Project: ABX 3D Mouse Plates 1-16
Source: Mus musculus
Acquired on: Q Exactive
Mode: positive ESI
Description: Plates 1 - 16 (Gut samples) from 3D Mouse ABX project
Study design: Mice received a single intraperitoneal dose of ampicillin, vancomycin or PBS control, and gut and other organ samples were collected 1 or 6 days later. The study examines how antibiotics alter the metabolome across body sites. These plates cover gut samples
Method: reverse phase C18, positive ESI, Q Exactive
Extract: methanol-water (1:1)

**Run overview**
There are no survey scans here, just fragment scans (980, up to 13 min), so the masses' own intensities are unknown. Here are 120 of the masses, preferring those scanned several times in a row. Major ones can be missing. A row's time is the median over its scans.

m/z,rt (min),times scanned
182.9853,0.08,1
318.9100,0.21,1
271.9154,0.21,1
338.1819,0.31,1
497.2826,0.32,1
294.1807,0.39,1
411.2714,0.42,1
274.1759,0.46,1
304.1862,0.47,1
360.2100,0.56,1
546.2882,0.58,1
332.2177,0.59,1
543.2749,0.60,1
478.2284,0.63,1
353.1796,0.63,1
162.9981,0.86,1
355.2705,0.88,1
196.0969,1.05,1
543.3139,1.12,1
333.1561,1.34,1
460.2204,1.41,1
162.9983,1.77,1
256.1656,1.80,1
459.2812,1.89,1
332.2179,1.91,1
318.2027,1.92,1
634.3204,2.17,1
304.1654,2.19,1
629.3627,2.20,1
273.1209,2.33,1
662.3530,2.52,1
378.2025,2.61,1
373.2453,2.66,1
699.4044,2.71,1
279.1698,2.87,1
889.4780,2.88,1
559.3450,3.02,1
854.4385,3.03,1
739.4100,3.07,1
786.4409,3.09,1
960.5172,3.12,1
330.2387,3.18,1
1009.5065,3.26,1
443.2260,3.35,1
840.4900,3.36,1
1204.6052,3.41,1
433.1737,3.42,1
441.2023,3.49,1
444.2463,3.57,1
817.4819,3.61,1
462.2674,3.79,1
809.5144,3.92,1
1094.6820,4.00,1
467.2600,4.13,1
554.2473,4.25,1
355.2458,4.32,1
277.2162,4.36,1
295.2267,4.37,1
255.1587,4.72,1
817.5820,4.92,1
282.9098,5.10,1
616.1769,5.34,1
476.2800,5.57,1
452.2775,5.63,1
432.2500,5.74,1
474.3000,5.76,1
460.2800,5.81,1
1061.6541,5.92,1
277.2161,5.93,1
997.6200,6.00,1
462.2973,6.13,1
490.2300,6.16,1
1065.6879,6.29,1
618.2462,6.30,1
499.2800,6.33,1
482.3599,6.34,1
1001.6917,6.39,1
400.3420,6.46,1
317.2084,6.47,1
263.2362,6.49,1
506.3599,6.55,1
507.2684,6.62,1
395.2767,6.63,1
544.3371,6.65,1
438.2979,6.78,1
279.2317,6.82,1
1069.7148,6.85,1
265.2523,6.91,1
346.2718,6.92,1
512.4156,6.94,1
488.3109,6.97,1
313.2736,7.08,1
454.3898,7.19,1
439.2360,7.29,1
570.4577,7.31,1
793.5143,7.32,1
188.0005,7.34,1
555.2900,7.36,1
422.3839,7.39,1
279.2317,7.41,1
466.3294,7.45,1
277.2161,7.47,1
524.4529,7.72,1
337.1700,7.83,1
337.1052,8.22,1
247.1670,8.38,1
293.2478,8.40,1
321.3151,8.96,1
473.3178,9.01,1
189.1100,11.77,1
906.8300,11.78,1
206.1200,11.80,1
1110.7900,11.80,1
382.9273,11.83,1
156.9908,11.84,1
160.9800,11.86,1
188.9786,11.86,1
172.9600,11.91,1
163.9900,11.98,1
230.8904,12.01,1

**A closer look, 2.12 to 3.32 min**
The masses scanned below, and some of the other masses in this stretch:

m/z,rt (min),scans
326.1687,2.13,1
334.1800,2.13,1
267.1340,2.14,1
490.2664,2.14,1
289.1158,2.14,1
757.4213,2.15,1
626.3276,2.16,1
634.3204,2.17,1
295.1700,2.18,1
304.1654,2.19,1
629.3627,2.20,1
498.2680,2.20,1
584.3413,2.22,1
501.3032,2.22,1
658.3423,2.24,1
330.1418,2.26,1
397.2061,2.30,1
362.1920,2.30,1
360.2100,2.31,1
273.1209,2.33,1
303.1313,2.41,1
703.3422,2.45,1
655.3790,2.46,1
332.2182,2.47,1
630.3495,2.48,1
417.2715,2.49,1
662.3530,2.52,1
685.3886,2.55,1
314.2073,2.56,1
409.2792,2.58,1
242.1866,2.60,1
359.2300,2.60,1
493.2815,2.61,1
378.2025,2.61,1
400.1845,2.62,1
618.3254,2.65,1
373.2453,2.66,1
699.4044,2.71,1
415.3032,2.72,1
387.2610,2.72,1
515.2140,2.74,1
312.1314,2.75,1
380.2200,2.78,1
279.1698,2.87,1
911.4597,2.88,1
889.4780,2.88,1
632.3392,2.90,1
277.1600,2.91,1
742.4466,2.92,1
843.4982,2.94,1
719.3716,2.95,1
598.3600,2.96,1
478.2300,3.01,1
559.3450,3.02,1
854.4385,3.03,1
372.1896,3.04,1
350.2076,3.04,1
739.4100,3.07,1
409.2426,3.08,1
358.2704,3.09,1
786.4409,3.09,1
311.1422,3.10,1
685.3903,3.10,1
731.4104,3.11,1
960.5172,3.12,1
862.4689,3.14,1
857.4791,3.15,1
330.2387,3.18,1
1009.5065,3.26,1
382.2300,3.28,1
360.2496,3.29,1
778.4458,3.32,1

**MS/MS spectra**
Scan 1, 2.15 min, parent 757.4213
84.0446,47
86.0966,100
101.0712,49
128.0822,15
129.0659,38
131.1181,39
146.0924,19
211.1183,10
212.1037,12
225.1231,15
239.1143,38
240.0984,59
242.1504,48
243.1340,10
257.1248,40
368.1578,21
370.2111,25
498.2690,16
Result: Small ions: 146.0924 C5H12N3O2+, 131.1181 C6H15N2O+, 129.0659 C5H9N2O2+, 128.0822 C5H10N3O+, 101.0712 C4H9N2O+, 86.0966 C5H12N+, 84.0446 C4H6NO+. Possible markers: 86.0966 (leucine or isoleucine immonium), 84.0446 (glutamate or glutamine fragment).

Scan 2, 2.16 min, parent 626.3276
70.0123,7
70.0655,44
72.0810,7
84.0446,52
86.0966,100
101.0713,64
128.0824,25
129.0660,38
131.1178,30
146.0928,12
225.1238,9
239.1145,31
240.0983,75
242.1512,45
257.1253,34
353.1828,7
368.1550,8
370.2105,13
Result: Small ions: 146.0928 C5H12N3O2+, 131.1178 C6H15N2O+, 129.0660 C5H9N2O2+, 101.0713 C4H9N2O+, 86.0966 C5H12N+, 84.0446 C4H6NO+, 72.0810 C4H10N+, 70.0655 C4H8N+. Possible markers: 86.0966 (leucine or isoleucine immonium), 84.0446 (glutamate or glutamine fragment), 70.0655 (proline immonium).

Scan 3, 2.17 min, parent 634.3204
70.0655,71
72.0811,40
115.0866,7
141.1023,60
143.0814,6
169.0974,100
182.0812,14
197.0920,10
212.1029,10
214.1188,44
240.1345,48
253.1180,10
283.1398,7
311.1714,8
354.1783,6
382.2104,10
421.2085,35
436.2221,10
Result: Likely formula C29H43N7O9 ([M+H]+, ion C29H44N7O9+). Likely class: Polypeptides.
Ranked candidates for C29H43N7O9 [M+H]+: 0.17 CC(NC(=O)C(C)NC(=O)C1CCCN1C(=O)C(CC(N)=O)NC(=O)C(N)C(C)C)C(=O)NC(Cc1ccc(O)cc1)C(=O)O (in silico); 0.83 not listed
Annotated peaks: 70.0655 = C4H8N+; 72.0811 = C4H10N+; 115.0866 = C5H11N2O+; 141.1023 = C7H13N2O+; 143.0814 = C6H11N2O2+; 169.0974 = C8H13N2O2+; 182.0812 = C9H12NO3+; 197.0920 = C9H13N2O3+; 212.1029 = C9H14N3O3+; 214.1188 = C9H16N3O3+; 240.1345 = C11H18N3O3+; 253.1180 = C12H17N2O4+; 354.1783 = C15H24N5O5+; 421.2085 = C20H29N4O6+

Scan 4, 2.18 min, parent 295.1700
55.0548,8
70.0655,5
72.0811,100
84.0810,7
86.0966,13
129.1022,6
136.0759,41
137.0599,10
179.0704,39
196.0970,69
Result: Small ions: 129.1022 C6H13N2O+, 86.0966 C5H12N+, 84.0810 C5H10N+, 72.0811 C4H10N+, 55.0548 C4H7+.

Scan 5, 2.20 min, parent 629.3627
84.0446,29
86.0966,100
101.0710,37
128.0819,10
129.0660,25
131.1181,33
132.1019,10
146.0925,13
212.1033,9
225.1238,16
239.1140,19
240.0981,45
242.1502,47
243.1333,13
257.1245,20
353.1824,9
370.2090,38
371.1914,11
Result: Likely formula C27H48N8O9 ([M+H]+, ion C27H49N8O9+). Likely class: Polypeptides.
Annotated peaks: 84.0446 = C4H6NO+; 86.0966 = C5H12N+; 101.0710 = C4H9N2O+; 128.0819 = C5H10N3O+; 129.0660 = C5H9N2O2+; 131.1181 = C6H15N2O+; 132.1019 = C6H14NO2+; 146.0925 = C5H12N3O2+; 212.1033 = C9H14N3O3+; 225.1238 = C11H17N2O3+; 239.1140 = C10H15N4O3+; 240.0981 = C10H14N3O4+; 242.1502 = C11H20N3O3+

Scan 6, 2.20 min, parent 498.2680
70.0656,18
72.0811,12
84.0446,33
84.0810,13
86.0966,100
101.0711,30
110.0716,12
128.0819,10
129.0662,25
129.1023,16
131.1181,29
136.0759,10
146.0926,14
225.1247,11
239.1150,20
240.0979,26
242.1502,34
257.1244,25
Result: Small ions: 146.0926 C5H12N3O2+, 136.0759 C8H10NO+, 131.1181 C6H15N2O+, 129.1023 C6H13N2O+, 129.0662 C5H9N2O2+, 128.0819 C5H10N3O+, 110.0716 C5H8N3+, 101.0711 C4H9N2O+, 86.0966 C5H12N+, 84.0810 C5H10N+, 84.0446 C4H6NO+, 72.0811 C4H10N+, 70.0656 C4H8N+. Possible markers: 86.0966 (leucine or isoleucine immonium), 84.0446 (glutamate or glutamine fragment), 70.0656 (proline immonium).

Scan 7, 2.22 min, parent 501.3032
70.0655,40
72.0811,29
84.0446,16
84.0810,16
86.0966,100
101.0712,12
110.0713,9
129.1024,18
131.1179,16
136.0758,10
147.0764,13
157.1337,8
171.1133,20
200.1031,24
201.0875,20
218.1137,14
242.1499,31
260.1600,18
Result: Likely formula C22H40N6O7 ([M+H]+, ion C22H41N6O7+). Likely class: Carboxylic acids and derivatives.
Annotated peaks: 70.0655 = C4H8N+; 72.0811 = C4H10N+; 84.0446 = C4H6NO+; 84.0810 = C5H10N+; 86.0966 = C5H12N+; 101.0712 = C4H9N2O+; 110.0713 = C5H8N3+; 129.1024 = C6H13N2O+; 131.1179 = C6H15N2O+; 136.0758 = C8H10NO+; 147.0764 = C5H11N2O3+; 157.1337 = C8H17N2O+; 171.1133 = C8H15N2O2+; 200.1031 = C8H14N3O3+; 201.0875 = C8H13N2O4+; 218.1137 = C8H16N3O4+; 242.1499 = C11H20N3O3+; 260.1600 = C11H22N3O4+

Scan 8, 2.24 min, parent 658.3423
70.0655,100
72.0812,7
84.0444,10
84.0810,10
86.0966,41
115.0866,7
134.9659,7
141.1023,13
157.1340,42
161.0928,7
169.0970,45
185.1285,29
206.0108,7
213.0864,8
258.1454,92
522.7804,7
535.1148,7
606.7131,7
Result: Small ions: 161.0928 C6H13N2O3+, 157.1340 C8H17N2O+, 141.1023 C7H13N2O+, 115.0866 C5H11N2O+, 86.0966 C5H12N+, 84.0810 C5H10N+, 84.0444 C4H6NO+, 72.0812 C4H10N+, 70.0655 C4H8N+. Possible markers: 86.0966 (leucine or isoleucine immonium), 70.0655 (proline immonium).

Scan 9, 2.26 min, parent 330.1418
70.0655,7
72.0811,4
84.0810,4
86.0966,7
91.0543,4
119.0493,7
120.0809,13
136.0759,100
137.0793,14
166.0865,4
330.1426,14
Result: Small ions: 136.0759 C8H10NO+, 120.0809 C8H10N+, 86.0966 C5H12N+, 70.0655 C4H8N+. Possible markers: 136.0759 (tyrosine immonium).

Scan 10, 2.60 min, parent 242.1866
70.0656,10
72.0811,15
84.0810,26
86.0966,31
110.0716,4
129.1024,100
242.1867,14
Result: [M+H-H2O]+ of C12H25N3O3; a weak lead is isoleucyl-lysine, CCC(C)C(N)C(=O)NC(CCCCN)C(=O)O or something close to it. Likely class: Carboxylic acids and derivatives.
Ranked candidates: 0.09 isoleucyl-lysine, CCC(C)C(N)C(=O)NC(CCCCN)C(=O)O as [M+H-H2O]+; 0.08 3-(4-aminobutyl)-6-(2-methylpropyl)piperazine-2,5-dione, CC(C)CC1NC(=O)C(CCCCN)NC1=O as [M+H]+; 0.83 not listed
Annotated peaks: 70.0656 = C4H8N+; 72.0811 = C4H10N+; 84.0810 = C5H10N+; 86.0966 = C5H12N+; 110.0716 = C5H8N3+; 129.1024 = C6H13N2O+; 242.1867 = C12H24N3O2+ precursor

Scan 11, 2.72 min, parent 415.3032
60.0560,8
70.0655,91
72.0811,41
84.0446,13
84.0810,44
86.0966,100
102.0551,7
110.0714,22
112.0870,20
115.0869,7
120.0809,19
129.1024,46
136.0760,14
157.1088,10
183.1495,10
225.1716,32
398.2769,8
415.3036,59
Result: Likely formula C19H38N6O4 ([M+H]+, ion C19H39N6O4+). Likely class: Polypeptides.
Annotated peaks: 70.0655 = C4H8N+; 72.0811 = C4H10N+; 84.0446 = C4H6NO+; 84.0810 = C5H10N+; 86.0966 = C5H12N+; 102.0551 = C4H8NO2+; 110.0714 = C5H8N3+; 112.0870 = C5H10N3+; 115.0869 = C5H11N2O+; 120.0809 = C8H10N+; 129.1024 = C6H13N2O+; 136.0760 = C8H10NO+; 157.1088 = C6H13N4O+; 183.1495 = C10H19N2O+; 225.1716 = C11H21N4O+; 398.2769 = C19H36N5O4+; 415.3036 = C19H39N6O4+ precursor

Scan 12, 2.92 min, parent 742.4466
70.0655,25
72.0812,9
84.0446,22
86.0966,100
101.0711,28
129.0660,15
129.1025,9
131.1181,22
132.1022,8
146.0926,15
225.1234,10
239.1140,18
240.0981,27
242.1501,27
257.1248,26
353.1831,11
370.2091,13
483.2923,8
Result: Ion formula probably C38H60N7O8+. This scan alone may not settle the call.
Annotated peaks: 70.0655 = C4H8N+; 72.0812 = C4H10N+; 84.0446 = C4H6NO+; 86.0966 = C5H12N+; 101.0711 = C4H9N2O+; 129.0660 = C5H9N2O2+; 129.1025 = C6H13N2O+; 131.1181 = C6H15N2O+; 132.1022 = C6H14NO2+; 146.0926 = C5H12N3O2+; 225.1234 = C11H17N2O3+; 239.1140 = C10H15N4O3+; 240.0981 = C10H14N3O4+; 242.1501 = C11H20N3O3+; 257.1248 = C10H17N4O4+; 353.1831 = C16H25N4O5+; 370.2091 = C16H28N5O5+; 483.2923 = C22H39N6O6+

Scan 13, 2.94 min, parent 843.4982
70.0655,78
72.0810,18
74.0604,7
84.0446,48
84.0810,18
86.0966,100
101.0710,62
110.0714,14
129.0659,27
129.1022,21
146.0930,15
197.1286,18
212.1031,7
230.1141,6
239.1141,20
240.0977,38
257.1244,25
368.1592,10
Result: Small ions: 129.1022 C6H13N2O+, 129.0659 C5H9N2O2+, 110.0714 C5H8N3+, 101.0710 C4H9N2O+, 86.0966 C5H12N+, 84.0810 C5H10N+, 84.0446 C4H6NO+, 74.0604 C3H8NO+, 72.0810 C4H10N+, 70.0655 C4H8N+. Possible markers: 86.0966 (leucine or isoleucine immonium), 84.0810 (lysine or pipecolate immonium), 84.0446 (glutamate or glutamine fragment).

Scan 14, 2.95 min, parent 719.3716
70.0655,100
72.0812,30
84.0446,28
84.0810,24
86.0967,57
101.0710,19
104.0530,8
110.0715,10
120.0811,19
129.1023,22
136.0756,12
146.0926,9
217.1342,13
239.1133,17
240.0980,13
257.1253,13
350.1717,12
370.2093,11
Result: Small ions: 146.0926 C5H12N3O2+, 136.0756 C8H10NO+, 129.1023 C6H13N2O+, 120.0811 C8H10N+, 110.0715 C5H8N3+, 101.0710 C4H9N2O+, 86.0967 C5H12N+, 84.0810 C5H10N+, 84.0446 C4H6NO+, 72.0812 C4H10N+, 70.0655 C4H8N+. Possible markers: 120.0811 (phenylalanine immonium), 86.0967 (leucine or isoleucine immonium), 84.0810 (lysine or pipecolate immonium).

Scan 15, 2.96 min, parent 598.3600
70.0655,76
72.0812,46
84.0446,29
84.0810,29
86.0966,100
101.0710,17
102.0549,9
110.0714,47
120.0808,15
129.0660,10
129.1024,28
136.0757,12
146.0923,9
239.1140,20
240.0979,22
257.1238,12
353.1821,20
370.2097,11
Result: Small ions: 146.0923 C5H12N3O2+, 136.0757 C8H10NO+, 129.1024 C6H13N2O+, 129.0660 C5H9N2O2+, 120.0808 C8H10N+, 110.0714 C5H8N3+, 102.0549 C4H8NO2+, 101.0710 C4H9N2O+, 86.0966 C5H12N+, 84.0810 C5H10N+, 84.0446 C4H6NO+, 72.0812 C4H10N+, 70.0655 C4H8N+. Possible markers: 120.0808 (phenylalanine immonium), 110.0714 (histidine immonium), 86.0966 (leucine or isoleucine immonium). Ranked ion formulas (unconfirmed): C32H48N5O6+ 0.13.

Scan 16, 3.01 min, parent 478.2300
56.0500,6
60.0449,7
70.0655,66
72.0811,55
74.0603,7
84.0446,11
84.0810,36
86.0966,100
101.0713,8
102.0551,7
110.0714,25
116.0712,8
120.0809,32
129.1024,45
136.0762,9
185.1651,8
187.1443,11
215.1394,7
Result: Likely formula C22H31N5O7 ([M+H]+, ion C22H32N5O7+). Likely class: Polypeptides. This scan alone may not settle the call.
Ranked candidates for C22H31N5O7 [M+H]+: 0.20 NC(=O)CCC(NC(=O)C(CO)NC(=O)C(Cc1ccccc1)NC(=O)C1CCCN1)C(=O)O (in silico); 0.80 not listed
Annotated peaks: 56.0500 = C3H6N+; 60.0449 = C2H6NO+; 70.0655 = C4H8N+; 72.0811 = C4H10N+; 74.0603 = C3H8NO+; 84.0446 = C4H6NO+; 84.0810 = C5H10N+; 86.0966 = C5H12N+; 101.0713 = C4H9N2O+; 102.0551 = C4H8NO2+; 110.0714 = C5H8N3+; 116.0712 = C5H10NO2+; 120.0809 = C8H10N+; 129.1024 = C6H13N2O+; 136.0762 = C8H10NO+; 185.1651 = C10H21N2O+; 187.1443 = C9H19N2O2+; 215.1394 = C10H19N2O3+

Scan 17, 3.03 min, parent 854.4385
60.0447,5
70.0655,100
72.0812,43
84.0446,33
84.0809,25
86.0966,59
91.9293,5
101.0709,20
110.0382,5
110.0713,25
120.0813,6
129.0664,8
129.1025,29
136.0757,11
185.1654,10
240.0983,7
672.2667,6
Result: Small ions: 136.0757 C8H10NO+, 129.1025 C6H13N2O+, 129.0664 C5H9N2O2+, 120.0813 C8H10N+, 110.0713 C5H8N3+, 101.0709 C4H9N2O+, 86.0966 C5H12N+, 84.0809 C5H10N+, 84.0446 C4H6NO+, 72.0812 C4H10N+, 70.0655 C4H8N+, 60.0447 C2H6NO+. Possible markers: 110.0713 (histidine immonium), 86.0966 (leucine or isoleucine immonium), 84.0809 (lysine or pipecolate immonium).

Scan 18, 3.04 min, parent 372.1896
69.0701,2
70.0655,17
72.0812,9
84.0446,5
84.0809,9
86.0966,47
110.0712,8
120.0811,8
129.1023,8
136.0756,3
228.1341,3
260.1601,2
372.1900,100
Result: [M+Na]+ of C18H27N3O4; a weak lead is Ala-Leu-Phe, CC(C)CC(NC(=O)C(C)N)C(=O)NC(Cc1ccccc1)C(=O)O or something close to it. Likely class: Polypeptides. Another ion of the same compound would help confirm this.
Annotated peaks: 69.0701 = C5H9+; 70.0655 = C4H8N+; 72.0812 = C4H10N+; 84.0446 = C4H6NO+; 84.0809 = C5H10N+; 86.0966 = C5H12N+; 110.0712 = C5H8N3+; 120.0811 = C8H10N+; 129.1023 = C6H13N2O+; 136.0756 = C8H10NO+; 228.1341 = C10H18N3O3+; 260.1601 = C11H22N3O4+; 372.1900 = C18H27N3NaO4+ precursor

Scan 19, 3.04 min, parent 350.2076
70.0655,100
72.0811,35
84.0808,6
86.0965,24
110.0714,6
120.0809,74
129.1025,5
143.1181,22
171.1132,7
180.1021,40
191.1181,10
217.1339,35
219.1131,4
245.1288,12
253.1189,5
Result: Elutes with scan 18, and together they fit one molecule, C18H27N3O4, as [M+Na]+ there and [M+H]+ here. Without that clue: [M+H]+ of C18H27N3O4; a weak lead is Leu-Ala-Phe, CC(C)CC(N)C(=O)NC(C)C(=O)NC(Cc1ccccc1)C(=O)O or something close to it.
Annotated peaks: 70.0655 = C4H8N+; 72.0811 = C4H10N+; 84.0808 = C5H10N+; 86.0965 = C5H12N+; 110.0714 = C5H8N3+; 120.0809 = C8H10N+; 129.1025 = C6H13N2O+; 143.1181 = C7H15N2O+; 171.1132 = C8H15N2O2+; 180.1021 = C10H14NO2+; 191.1181 = C11H15N2O+; 217.1339 = C13H17N2O+; 219.1131 = C12H15N2O2+; 245.1288 = C14H17N2O2+; 253.1189 = C12H17N2O4+

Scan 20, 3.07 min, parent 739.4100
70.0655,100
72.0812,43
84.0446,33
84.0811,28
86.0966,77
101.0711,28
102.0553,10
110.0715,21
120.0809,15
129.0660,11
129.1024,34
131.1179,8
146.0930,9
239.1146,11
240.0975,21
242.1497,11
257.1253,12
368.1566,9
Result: Ion formula probably C35H56N8NaO8+. Another ion of the same compound would help confirm this.
Annotated peaks: 70.0655 = C4H8N+; 72.0812 = C4H10N+; 84.0446 = C4H6NO+; 84.0811 = C5H10N+; 86.0966 = C5H12N+; 101.0711 = C4H9N2O+; 102.0553 = C4H8NO2+; 110.0715 = C5H8N3+; 120.0809 = C8H10N+; 129.0660 = C5H9N2O2+; 129.1024 = C6H13N2O+; 131.1179 = C6H15N2O+; 146.0930 = C5H12N3O2+; 239.1146 = C10H15N4O3+; 242.1497 = C11H20N3O3+; 368.1566 = C15H22N5O6+

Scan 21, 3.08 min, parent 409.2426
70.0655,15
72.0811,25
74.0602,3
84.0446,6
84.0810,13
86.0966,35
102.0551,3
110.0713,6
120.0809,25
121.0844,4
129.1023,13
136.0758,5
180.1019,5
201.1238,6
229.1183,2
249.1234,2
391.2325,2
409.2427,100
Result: Ion formula probably C18H34N4NaO5+. Another ion of the same compound would help confirm this.
Annotated peaks: 70.0655 = C4H8N+; 72.0811 = C4H10N+; 74.0602 = C3H8NO+; 84.0446 = C4H6NO+; 84.0810 = C5H10N+; 86.0966 = C5H12N+; 102.0551 = C4H8NO2+; 110.0713 = C5H8N3+; 120.0809 = C8H10N+; 129.1023 = C6H13N2O+; 136.0758 = C8H10NO+; 180.1019 = C10H14NO2+; 201.1238 = C9H17N2O3+; 229.1183 = C10H17N2O4+; 391.2325 = C18H32N4NaO4+; 409.2427 = C18H34N4NaO5+ precursor

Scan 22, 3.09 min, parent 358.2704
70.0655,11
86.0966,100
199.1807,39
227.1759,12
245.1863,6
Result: Likely formula C18H35N3O4 ([M+H]+, ion C18H36N3O4+).
Ranked candidates for C18H35N3O4 [M+H]+: 0.15 Leu-leu-leu, CC(C)CC(N)C(=O)NC(CC(C)C)C(=O)NC(CC(C)C)C(=O)O; 0.04 Ile-Ile-Ile, CCC(C)C(N)C(=O)NC(C(=O)NC(C(=O)O)C(C)CC)C(C)CC; 0.81 not listed
Annotated peaks: 70.0655 = C4H8N+; 86.0966 = C5H12N+; 199.1807 = C11H23N2O+; 227.1759 = C12H23N2O2+; 245.1863 = C12H25N2O3+

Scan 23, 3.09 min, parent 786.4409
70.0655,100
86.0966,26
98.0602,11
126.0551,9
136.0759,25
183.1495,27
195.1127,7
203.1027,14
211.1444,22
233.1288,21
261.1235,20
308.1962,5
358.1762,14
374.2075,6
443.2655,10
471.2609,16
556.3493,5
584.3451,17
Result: Likely formula C39H59N7O10 ([M+H]+, ion C39H60N7O10+).
Annotated peaks: 70.0655 = C4H8N+; 86.0966 = C5H12N+; 98.0602 = C5H8NO+; 126.0551 = C6H8NO2+; 136.0759 = C8H10NO+; 183.1495 = C10H19N2O+; 195.1127 = C10H15N2O2+; 203.1027 = C8H15N2O4+; 211.1444 = C11H19N2O2+; 233.1288 = C13H17N2O2+; 261.1235 = C14H17N2O3+; 358.1762 = C19H24N3O4+; 374.2075 = C20H28N3O4+

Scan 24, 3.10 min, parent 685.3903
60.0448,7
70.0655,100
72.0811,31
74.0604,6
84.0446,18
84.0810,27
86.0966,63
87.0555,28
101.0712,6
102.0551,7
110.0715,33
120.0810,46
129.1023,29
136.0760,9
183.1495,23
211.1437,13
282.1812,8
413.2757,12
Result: Small ions: 136.0760 C8H10NO+, 129.1023 C6H13N2O+, 120.0810 C8H10N+, 110.0715 C5H8N3+, 102.0551 C4H8NO2+, 101.0712 C4H9N2O+, 87.0555 C3H7N2O+, 86.0966 C5H12N+, 84.0810 C5H10N+, 84.0446 C4H6NO+, 74.0604 C3H8NO+, 72.0811 C4H10N+, 70.0655 C4H8N+, 60.0448 C2H6NO+. Possible markers: 120.0810 (phenylalanine immonium), 110.0715 (histidine immonium), 86.0966 (leucine or isoleucine immonium).

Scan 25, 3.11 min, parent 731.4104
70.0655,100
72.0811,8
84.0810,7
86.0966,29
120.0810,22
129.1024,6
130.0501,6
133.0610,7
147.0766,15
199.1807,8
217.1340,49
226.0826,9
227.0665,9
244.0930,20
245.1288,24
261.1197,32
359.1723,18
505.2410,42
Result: Ion formula probably C35H55N8O9+.
Annotated peaks: 70.0655 = C4H8N+; 72.0811 = C4H10N+; 84.0810 = C5H10N+; 86.0966 = C5H12N+; 120.0810 = C8H10N+; 129.1024 = C6H13N2O+; 130.0501 = C5H8NO3+; 133.0610 = C4H9N2O3+; 147.0766 = C5H11N2O3+; 199.1807 = C11H23N2O+; 217.1340 = C13H17N2O+; 226.0826 = C9H12N3O4+; 227.0665 = C9H11N2O5+; 244.0930 = C9H14N3O5+; 245.1288 = C14H17N2O2+; 261.1197 = C9H17N4O5+; 505.2410 = C23H33N6O7+

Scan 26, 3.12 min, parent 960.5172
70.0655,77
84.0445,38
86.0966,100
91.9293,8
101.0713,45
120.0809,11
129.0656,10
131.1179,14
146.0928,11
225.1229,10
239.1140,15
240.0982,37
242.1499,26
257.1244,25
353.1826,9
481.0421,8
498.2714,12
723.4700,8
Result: Small ions: 146.0928 C5H12N3O2+, 131.1179 C6H15N2O+, 129.0656 C5H9N2O2+, 120.0809 C8H10N+, 101.0713 C4H9N2O+, 86.0966 C5H12N+, 84.0445 C4H6NO+, 70.0655 C4H8N+. Possible markers: 86.0966 (leucine or isoleucine immonium), 84.0445 (glutamate or glutamine fragment), 70.0655 (proline immonium).

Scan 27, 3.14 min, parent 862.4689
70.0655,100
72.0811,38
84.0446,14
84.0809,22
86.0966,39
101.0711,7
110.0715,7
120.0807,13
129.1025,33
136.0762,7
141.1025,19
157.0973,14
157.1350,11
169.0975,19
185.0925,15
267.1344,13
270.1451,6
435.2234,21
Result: Ion formula probably C40H64N9O12+.
Annotated peaks: 70.0655 = C4H8N+; 72.0811 = C4H10N+; 84.0446 = C4H6NO+; 84.0809 = C5H10N+; 86.0966 = C5H12N+; 101.0711 = C4H9N2O+; 110.0715 = C5H8N3+; 120.0807 = C8H10N+; 129.1025 = C6H13N2O+; 136.0762 = C8H10NO+; 141.1025 = C7H13N2O+; 157.0973 = C7H13N2O2+; 169.0975 = C8H13N2O2+; 185.0925 = C8H13N2O3+; 267.1344 = C13H19N2O4+; 270.1451 = C12H20N3O4+

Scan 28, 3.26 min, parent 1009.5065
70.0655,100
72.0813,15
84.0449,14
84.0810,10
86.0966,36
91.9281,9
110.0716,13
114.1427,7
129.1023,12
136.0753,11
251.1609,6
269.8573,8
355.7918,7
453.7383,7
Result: Small ions: 129.1023 C6H13N2O+, 110.0716 C5H8N3+, 86.0966 C5H12N+, 84.0810 C5H10N+, 84.0449 C4H6NO+, 72.0813 C4H10N+, 70.0655 C4H8N+. Possible markers: 86.0966 (leucine or isoleucine immonium), 70.0655 (proline immonium).

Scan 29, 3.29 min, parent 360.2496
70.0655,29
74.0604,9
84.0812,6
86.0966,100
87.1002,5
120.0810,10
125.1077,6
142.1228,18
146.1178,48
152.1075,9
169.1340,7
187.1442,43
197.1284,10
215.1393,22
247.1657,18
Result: Likely formula C17H33N3O5 ([M+H]+, ion C17H34N3O5+). Likely class: Polypeptides.
Annotated peaks: 70.0655 = C4H8N+; 74.0604 = C3H8NO+; 84.0812 = C5H10N+; 86.0966 = C5H12N+; 120.0810 = C8H10N+; 125.1077 = C7H13N2+; 142.1228 = C8H16NO+; 146.1178 = C7H16NO2+; 152.1075 = C9H14NO+; 169.1340 = C9H17N2O+; 187.1442 = C9H19N2O2+; 197.1284 = C10H17N2O2+; 215.1393 = C10H19N2O3+; 247.1657 = C11H23N2O4+

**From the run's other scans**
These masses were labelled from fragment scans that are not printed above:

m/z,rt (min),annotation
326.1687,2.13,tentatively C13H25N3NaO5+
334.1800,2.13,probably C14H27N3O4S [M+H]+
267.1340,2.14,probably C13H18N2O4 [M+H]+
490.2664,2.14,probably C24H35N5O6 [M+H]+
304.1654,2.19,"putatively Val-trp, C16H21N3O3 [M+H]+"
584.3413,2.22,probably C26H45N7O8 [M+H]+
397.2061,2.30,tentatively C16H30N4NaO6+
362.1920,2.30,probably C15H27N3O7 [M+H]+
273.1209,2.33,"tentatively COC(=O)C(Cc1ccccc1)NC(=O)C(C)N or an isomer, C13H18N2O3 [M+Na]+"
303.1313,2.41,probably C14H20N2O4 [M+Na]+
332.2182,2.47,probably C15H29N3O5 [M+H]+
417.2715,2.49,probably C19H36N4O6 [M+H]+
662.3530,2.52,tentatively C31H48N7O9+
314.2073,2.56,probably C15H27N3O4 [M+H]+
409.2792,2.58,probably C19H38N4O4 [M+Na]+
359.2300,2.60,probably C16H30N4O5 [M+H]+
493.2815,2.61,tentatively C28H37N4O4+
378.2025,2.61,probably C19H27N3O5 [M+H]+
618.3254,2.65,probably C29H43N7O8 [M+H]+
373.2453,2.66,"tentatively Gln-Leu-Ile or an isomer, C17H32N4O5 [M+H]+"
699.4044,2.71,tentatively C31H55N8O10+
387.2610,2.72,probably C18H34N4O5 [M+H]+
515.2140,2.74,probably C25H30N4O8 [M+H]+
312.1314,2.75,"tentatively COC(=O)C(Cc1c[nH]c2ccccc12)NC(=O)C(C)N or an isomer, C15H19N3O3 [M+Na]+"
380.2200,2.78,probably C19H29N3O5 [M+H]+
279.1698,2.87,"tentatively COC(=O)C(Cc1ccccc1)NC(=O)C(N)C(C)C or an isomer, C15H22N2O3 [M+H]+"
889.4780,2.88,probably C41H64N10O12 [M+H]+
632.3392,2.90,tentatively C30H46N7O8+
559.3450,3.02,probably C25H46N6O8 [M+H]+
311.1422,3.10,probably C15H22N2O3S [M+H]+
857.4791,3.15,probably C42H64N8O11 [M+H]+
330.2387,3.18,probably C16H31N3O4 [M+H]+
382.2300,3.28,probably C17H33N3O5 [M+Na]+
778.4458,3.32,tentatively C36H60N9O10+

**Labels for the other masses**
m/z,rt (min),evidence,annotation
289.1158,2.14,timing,probably [M+Na]+ of the molecule that gives 267.1340 (C13H18N2O4)
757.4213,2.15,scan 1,unlabelled
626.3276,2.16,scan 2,unlabelled
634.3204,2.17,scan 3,probably C29H43N7O9 [M+H]+
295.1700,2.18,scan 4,unlabelled
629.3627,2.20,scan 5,probably C27H48N8O9 [M+H]+
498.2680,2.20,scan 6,unlabelled
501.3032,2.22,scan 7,probably C22H40N6O7 [M+H]+
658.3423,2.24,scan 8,unlabelled
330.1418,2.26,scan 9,unlabelled
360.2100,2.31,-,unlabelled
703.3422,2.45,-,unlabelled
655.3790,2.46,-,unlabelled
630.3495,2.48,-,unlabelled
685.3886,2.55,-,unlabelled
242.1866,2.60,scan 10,"tentatively isoleucyl-lysine or an isomer, C12H25N3O3 [M+H-H2O]+"
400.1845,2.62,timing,probably [M+Na]+ of the molecule that gives 378.2025 (C19H27N3O5)
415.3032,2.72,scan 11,probably C19H38N6O4 [M+H]+
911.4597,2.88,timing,probably [M+Na]+ of the molecule that gives 889.4780 (C41H64N10O12)
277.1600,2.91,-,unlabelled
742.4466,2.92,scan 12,tentatively C38H60N7O8+
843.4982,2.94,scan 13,unlabelled
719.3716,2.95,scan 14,unlabelled
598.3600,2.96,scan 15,unlabelled
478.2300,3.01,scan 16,probably C22H31N5O7 [M+H]+
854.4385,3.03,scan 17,unlabelled
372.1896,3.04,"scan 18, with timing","tentatively Ala-Leu-Phe or an isomer, C18H27N3O4 [M+Na]+, though it may just be [M+Na]+ of the molecule that gives 350.2076 (tentatively Leu-Ala-Phe or an isomer)"
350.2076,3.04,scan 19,"tentatively Leu-Ala-Phe or an isomer, C18H27N3O4 [M+H]+"
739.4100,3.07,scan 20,tentatively C35H56N8NaO8+
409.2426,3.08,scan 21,tentatively C18H34N4NaO5+
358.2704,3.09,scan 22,probably C18H35N3O4 [M+H]+
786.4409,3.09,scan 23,probably C39H59N7O10 [M+H]+
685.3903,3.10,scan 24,unlabelled
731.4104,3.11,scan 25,tentatively C35H55N8O9+
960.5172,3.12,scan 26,unlabelled
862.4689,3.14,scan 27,tentatively C40H64N9O12+
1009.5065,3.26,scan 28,unlabelled
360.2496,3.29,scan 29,probably C17H33N3O5 [M+H]+

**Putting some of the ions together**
- At 2.14 min, 2 masses probably come from one molecule, C13H18N2O4: 267.1340 [M+H]+ and 289.1158 [M+Na]+.
- At 2.61 min, 2 masses probably come from one molecule, C19H27N3O5: 378.2025 [M+H]+ and 400.1845 [M+Na]+.
- At 2.88 min, 2 masses probably come from one molecule, C41H64N10O12: 889.4780 [M+H]+ and 911.4597 [M+Na]+.